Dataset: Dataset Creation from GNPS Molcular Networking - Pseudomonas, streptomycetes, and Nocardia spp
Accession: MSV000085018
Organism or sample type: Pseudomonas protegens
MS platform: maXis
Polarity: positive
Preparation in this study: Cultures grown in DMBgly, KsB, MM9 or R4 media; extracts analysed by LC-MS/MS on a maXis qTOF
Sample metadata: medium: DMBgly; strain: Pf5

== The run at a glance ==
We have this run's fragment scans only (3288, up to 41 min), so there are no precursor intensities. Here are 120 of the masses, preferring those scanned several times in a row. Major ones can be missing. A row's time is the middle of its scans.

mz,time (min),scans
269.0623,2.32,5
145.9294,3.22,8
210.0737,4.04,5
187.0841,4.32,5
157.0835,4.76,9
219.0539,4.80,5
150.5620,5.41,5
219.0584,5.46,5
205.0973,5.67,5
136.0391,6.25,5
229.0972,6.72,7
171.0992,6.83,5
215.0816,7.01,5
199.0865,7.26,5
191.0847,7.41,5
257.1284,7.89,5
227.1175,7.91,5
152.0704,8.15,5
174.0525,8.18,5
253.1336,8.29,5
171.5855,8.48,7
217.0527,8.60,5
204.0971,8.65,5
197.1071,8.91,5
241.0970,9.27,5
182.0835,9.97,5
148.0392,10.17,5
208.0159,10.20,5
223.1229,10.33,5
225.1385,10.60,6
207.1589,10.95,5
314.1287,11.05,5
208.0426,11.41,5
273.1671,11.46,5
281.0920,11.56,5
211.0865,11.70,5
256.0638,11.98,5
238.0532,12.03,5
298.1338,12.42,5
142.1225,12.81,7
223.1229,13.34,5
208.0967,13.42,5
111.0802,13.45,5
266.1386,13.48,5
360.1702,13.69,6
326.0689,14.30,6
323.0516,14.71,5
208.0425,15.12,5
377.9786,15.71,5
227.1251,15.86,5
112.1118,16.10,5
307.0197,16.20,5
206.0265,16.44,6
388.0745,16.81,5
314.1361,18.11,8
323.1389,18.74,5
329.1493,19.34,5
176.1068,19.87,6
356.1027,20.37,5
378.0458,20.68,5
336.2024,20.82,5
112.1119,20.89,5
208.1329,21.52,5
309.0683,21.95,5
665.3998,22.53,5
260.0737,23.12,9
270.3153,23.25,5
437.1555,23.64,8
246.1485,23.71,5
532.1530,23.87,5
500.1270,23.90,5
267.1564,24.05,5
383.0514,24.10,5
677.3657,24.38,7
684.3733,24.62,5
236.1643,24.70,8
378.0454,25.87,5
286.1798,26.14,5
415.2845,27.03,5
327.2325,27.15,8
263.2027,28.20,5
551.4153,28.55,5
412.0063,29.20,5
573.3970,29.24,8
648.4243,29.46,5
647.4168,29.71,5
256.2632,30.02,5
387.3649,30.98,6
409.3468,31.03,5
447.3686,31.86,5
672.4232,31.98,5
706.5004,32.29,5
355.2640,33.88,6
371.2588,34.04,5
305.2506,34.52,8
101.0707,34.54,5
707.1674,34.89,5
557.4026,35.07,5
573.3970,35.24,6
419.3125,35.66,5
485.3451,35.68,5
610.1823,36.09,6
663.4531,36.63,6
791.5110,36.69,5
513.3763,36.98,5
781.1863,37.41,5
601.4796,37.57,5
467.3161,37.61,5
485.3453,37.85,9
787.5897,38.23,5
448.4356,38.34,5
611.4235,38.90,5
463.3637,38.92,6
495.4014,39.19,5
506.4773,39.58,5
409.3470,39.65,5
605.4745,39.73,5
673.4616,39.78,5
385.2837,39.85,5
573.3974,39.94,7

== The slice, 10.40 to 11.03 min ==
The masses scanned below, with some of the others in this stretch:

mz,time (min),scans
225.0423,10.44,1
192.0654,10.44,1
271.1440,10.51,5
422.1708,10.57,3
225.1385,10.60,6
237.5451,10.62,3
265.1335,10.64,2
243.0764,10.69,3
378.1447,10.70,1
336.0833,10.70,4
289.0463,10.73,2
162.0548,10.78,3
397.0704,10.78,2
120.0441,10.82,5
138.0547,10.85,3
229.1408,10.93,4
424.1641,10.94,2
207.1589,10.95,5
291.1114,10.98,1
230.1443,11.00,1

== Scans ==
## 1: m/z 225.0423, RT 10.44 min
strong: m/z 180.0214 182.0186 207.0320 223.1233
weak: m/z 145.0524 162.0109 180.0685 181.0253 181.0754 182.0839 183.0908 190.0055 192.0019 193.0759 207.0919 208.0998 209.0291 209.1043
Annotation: Ion C10H10ClN2O2+, likely [M+H]+ of C10H9ClN2O2; structure open. Some main peaks are unassigned, so the spectrum may be mixed.

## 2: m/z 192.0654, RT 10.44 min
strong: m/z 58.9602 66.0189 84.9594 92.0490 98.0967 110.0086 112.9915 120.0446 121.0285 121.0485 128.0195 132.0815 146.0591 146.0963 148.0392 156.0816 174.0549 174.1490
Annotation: Ion C10H10NO3+, likely [M+H]+ of C10H9NO3; structure open. Some main peaks are unassigned, so the spectrum may be mixed.

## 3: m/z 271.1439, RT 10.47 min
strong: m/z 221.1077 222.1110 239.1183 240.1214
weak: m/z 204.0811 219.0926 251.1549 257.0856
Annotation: Losses from the precursor: CH4O to 239.1183. Tentative formulas, best first: C16H19N2O2+ 0.87. The first would be C16H18N2O2 as [M+H]+. Assuming C16H19N2O2+: peaks explained: 239.1183 C15H15N2O+, 221.1077 C15H13N2+.

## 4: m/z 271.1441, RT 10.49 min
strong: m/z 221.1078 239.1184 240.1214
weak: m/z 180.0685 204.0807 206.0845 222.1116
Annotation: Losses from the precursor: CH4O to 239.1184. Tentative formulas, best first: C16H19N2O2+ 0.78. The first would be C16H18N2O2 as [M+H]+. Assuming C16H19N2O2+: fragments: 239.1184 C15H15N2O+, 221.1078 C15H13N2+.

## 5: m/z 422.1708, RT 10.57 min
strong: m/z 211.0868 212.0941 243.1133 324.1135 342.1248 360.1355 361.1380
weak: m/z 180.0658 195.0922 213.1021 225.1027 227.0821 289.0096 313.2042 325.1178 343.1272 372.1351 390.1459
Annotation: Tentative composition C23H24N3O5+. (p = 0.56).
Peak formulas, by exact mass:
  180.0658 C9H10NO3+
  195.0922 C13H11N2+
  211.0868 C13H11N2O+
  212.0941 C13H12N2O+•
  213.1021 C13H13N2O+
  225.1027 C14H13N2O+
  227.0821 C13H11N2O2+
  243.1133 C14H15N2O2+
  324.1135 C21H14N3O+
  342.1248 C21H16N3O2+
  360.1355 C21H18N3O3+
  372.1351 C22H18N3O3+
  390.1459 C22H20N3O4+

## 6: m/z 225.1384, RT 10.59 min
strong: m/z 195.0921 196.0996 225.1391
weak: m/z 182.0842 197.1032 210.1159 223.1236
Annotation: Ion C15H17N2+, likely [M+H]+ of C15H16N2; structure open. (p = 0.96).
Peak formulas, by exact mass:
  195.0921 C13H11N2+
  196.0996 C13H12N2+•
  225.1391 C15H17N2+ (precursor)

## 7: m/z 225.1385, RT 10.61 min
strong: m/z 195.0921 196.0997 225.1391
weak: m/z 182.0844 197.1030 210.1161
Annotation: Ion C15H17N2+, likely [M+H]+ of C15H16N2; structure open. (p = 0.96).
Peak formulas, by exact mass:
  195.0921 C13H11N2+
  196.0997 C13H12N2+•
  225.1391 C15H17N2+ (precursor)

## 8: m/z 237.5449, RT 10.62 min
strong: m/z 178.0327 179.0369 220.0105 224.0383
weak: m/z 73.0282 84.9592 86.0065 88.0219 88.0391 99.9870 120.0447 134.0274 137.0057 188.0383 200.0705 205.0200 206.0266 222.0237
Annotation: No confident match or formula.

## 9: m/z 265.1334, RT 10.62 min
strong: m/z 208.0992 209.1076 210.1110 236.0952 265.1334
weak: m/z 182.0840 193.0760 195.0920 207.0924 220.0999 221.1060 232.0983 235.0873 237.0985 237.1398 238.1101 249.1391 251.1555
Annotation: Tentative composition C17H17N2O+. (p = 0.84).
Peak formulas, by exact mass:
  193.0760 C13H9N2+
  195.0920 C13H11N2+
  207.0924 C14H11N2+
  208.0992 C14H12N2+•
  209.1076 C14H13N2+
  235.0873 C15H11N2O+
  236.0952 C15H12N2O+•
  237.1398 C16H17N2+
  265.1334 C17H17N2O+ (precursor)

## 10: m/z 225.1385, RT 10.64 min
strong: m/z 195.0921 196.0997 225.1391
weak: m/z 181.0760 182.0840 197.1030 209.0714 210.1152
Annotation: Ion C15H17N2+, likely [M+H]+ of C15H16N2; structure open. (p = 0.96).
Peak formulas, by exact mass:
  181.0760 C12H9N2+
  195.0921 C13H11N2+
  196.0997 C13H12N2+•
  225.1391 C15H17N2+ (precursor)

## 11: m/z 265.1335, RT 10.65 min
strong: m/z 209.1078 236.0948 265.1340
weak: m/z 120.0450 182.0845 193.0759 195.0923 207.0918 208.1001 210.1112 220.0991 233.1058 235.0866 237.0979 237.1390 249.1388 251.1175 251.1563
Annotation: Tentative composition C17H17N2O+. (p = 0.84).
Peak formulas, by exact mass:
  193.0759 C13H9N2+
  195.0923 C13H11N2+
  207.0918 C14H11N2+
  208.1001 C14H12N2+•
  209.1078 C14H13N2+
  235.0866 C15H11N2O+
  236.0948 C15H12N2O+•
  265.1340 C17H17N2O+ (precursor)

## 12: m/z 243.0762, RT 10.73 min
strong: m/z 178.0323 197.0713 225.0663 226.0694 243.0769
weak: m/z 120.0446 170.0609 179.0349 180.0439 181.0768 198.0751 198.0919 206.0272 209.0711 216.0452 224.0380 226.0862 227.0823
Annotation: Ion C13H11N2O3+, likely [M+H]+ of C13H10N2O3; structure open. (p = 0.97).
Peak formulas, by exact mass:
  120.0446 C7H6NO+
  181.0768 C12H9N2+
  197.0713 C12H9N2O+
  225.0663 C13H9N2O2+
  243.0769 C13H11N2O3+ (precursor)

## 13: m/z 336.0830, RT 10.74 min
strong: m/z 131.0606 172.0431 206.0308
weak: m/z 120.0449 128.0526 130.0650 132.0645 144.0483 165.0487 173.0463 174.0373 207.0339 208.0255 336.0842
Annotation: Tentative composition C15H18N3O2S2+. (p = 0.53).
Peak formulas, by exact mass:
  128.0526 C6H10NS+
  131.0606 C8H7N2+
  165.0487 C8H9N2S+
  172.0431 C7H10NO2S+
  206.0308 C7H12NO2S2+
  336.0842 C15H18N3O2S2+ (precursor)

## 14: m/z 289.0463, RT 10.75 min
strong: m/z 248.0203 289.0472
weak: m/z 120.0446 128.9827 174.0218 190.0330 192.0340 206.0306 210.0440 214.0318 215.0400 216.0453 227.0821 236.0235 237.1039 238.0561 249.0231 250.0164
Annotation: Tentative formulas, best first: C14H13N2OS2+ 0.16.

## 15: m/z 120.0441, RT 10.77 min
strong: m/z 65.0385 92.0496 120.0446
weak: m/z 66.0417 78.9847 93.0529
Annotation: The ion is C7H6NO+. (p = 1.00).
Peak formulas, by exact mass:
  65.0385 C5H5+
  92.0496 C6H6N+
  120.0446 C7H6NO+ (precursor)

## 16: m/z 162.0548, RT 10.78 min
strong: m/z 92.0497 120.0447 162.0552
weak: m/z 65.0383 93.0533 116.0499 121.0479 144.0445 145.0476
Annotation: The ion is C9H8NO2+. (p = 1.00).
Peak formulas, by exact mass:
  65.0383 C5H5+
  92.0497 C6H6N+
  116.0499 C8H6N+
  120.0447 C7H6NO+
  144.0445 C9H6NO+
  162.0552 C9H8NO2+ (precursor)

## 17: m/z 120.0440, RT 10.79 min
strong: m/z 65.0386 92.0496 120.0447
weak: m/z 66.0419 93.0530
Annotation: The ion is C7H6NO+. (p = 1.00).
Peak formulas, by exact mass:
  65.0386 C5H5+
  92.0496 C6H6N+
  120.0447 C7H6NO+ (precursor)

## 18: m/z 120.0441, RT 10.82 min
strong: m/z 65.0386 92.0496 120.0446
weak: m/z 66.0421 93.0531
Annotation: The ion is C7H6NO+. (p = 1.00).
Peak formulas, by exact mass:
  65.0386 C5H5+
  92.0496 C6H6N+
  120.0446 C7H6NO+ (precursor)

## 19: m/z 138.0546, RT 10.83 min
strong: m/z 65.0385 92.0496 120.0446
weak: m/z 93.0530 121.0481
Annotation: The ion is C7H8NO2+. (p = 1.00). Likely class: Benzene and substituted derivatives.
Peak formulas, by exact mass:
  65.0385 C5H5+
  92.0496 C6H6N+
  120.0446 C7H6NO+

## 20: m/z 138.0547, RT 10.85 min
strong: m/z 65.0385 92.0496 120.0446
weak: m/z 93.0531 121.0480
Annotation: The ion is C7H8NO2+. (p = 1.00). Likely class: Benzene and substituted derivatives.
Peak formulas, by exact mass:
  65.0385 C5H5+
  92.0496 C6H6N+
  120.0446 C7H6NO+

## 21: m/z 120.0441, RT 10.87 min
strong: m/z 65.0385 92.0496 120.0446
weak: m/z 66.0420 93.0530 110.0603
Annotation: The ion is C7H6NO+. (p = 1.00).
Peak formulas, by exact mass:
  65.0385 C5H5+
  92.0496 C6H6N+
  120.0446 C7H6NO+ (precursor)

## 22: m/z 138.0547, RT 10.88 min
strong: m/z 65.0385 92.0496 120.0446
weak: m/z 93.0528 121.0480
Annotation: The ion is C7H8NO2+. (p = 1.00). Likely class: Benzene and substituted derivatives.
Peak formulas, by exact mass:
  65.0385 C5H5+
  92.0496 C6H6N+
  120.0446 C7H6NO+

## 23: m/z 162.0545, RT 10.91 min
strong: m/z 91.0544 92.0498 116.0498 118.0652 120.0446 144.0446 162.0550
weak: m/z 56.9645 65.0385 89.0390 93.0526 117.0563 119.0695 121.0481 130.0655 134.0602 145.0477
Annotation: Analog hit: Indolelactic acid | O=C(O)C(O)Cc1c[nH]c2ccccc12 | [M+H-H2O]+ | delta -26.0157 | -C2H2. That gives C9H8NO2+. The link is tentative.
Peak formulas, by exact mass:
  65.0385 C5H5+
  89.0390 C7H5+
  91.0544 C7H7+
  92.0498 C6H6N+
  116.0498 C8H6N+
  118.0652 C8H8N+
  120.0446 C7H6NO+
  144.0446 C9H6NO+
  162.0550 C9H8NO2+ (precursor)

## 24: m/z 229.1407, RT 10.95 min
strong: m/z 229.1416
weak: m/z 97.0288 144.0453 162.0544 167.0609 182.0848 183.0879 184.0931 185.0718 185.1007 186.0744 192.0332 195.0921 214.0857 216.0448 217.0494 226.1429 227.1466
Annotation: The ion is C10H22NaO4+. This ion alone may not settle the call.

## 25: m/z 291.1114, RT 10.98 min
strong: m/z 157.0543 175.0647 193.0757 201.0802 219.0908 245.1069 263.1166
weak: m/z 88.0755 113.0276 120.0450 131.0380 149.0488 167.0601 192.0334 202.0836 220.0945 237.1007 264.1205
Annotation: Likely calcium adduct ion: CaC11H23O6+. (p = 0.53)

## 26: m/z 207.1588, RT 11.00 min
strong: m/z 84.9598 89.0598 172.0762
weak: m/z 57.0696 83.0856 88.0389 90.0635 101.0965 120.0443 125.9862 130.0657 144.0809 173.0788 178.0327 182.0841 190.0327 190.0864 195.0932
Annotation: [M+H]+ of C10H22O4, probably Triethylene glycol monobutyl ether, CCCCOCCOCCOCCO. (p = 0.72). Likely class: Organooxygen compounds.
Peak formulas, by exact mass:
  57.0696 C4H9+
  89.0598 C4H9O2+
  101.0965 C6H13O+
Structure candidates for C10H22O4 [M+H]+, most likely first:
  Triethylene glycol monobutyl ether, CCCCOCCOCCOCCO, p=0.72
  something else, p=0.28

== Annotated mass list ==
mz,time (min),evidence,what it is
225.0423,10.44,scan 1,probably C10H9ClN2O2 [M+H]+ (the spectrum may be mixed)
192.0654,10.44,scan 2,probably C10H9NO3 [M+H]+ (the spectrum may be mixed)
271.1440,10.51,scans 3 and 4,unknown
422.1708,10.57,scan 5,tentatively C23H24N3O5+
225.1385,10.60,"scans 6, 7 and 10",probably C15H16N2 [M+H]+
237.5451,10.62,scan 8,unknown
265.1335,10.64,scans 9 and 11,tentatively C17H17N2O+
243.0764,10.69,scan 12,probably C13H10N2O3 [M+H]+
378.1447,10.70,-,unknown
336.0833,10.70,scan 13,tentatively C15H18N3O2S2+
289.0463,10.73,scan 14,unknown
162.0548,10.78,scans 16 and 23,C9H8NO2+
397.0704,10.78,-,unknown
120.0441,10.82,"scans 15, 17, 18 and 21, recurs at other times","C7H6NO+ (perhaps background, or a peak's tail)"
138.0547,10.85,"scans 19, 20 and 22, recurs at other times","C7H8NO2+ (perhaps background, or a peak's tail)"
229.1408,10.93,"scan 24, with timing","probably [M+Na]+ of the molecule that gives 207.1589 (likely Triethylene glycol monobutyl ether), usually a lab contaminant"
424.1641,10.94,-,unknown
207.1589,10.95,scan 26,"likely Triethylene glycol monobutyl ether, C10H22O4 [M+H]+, usually a lab contaminant"
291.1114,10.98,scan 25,probably a calcium adduct ion
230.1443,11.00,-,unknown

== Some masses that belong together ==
- At 10.95 min, 2 masses probably come from one molecule, likely Triethylene glycol monobutyl ether (C10H22O4), usually a lab contaminant: 207.1589 [M+H]+ and 229.1408 [M+Na]+.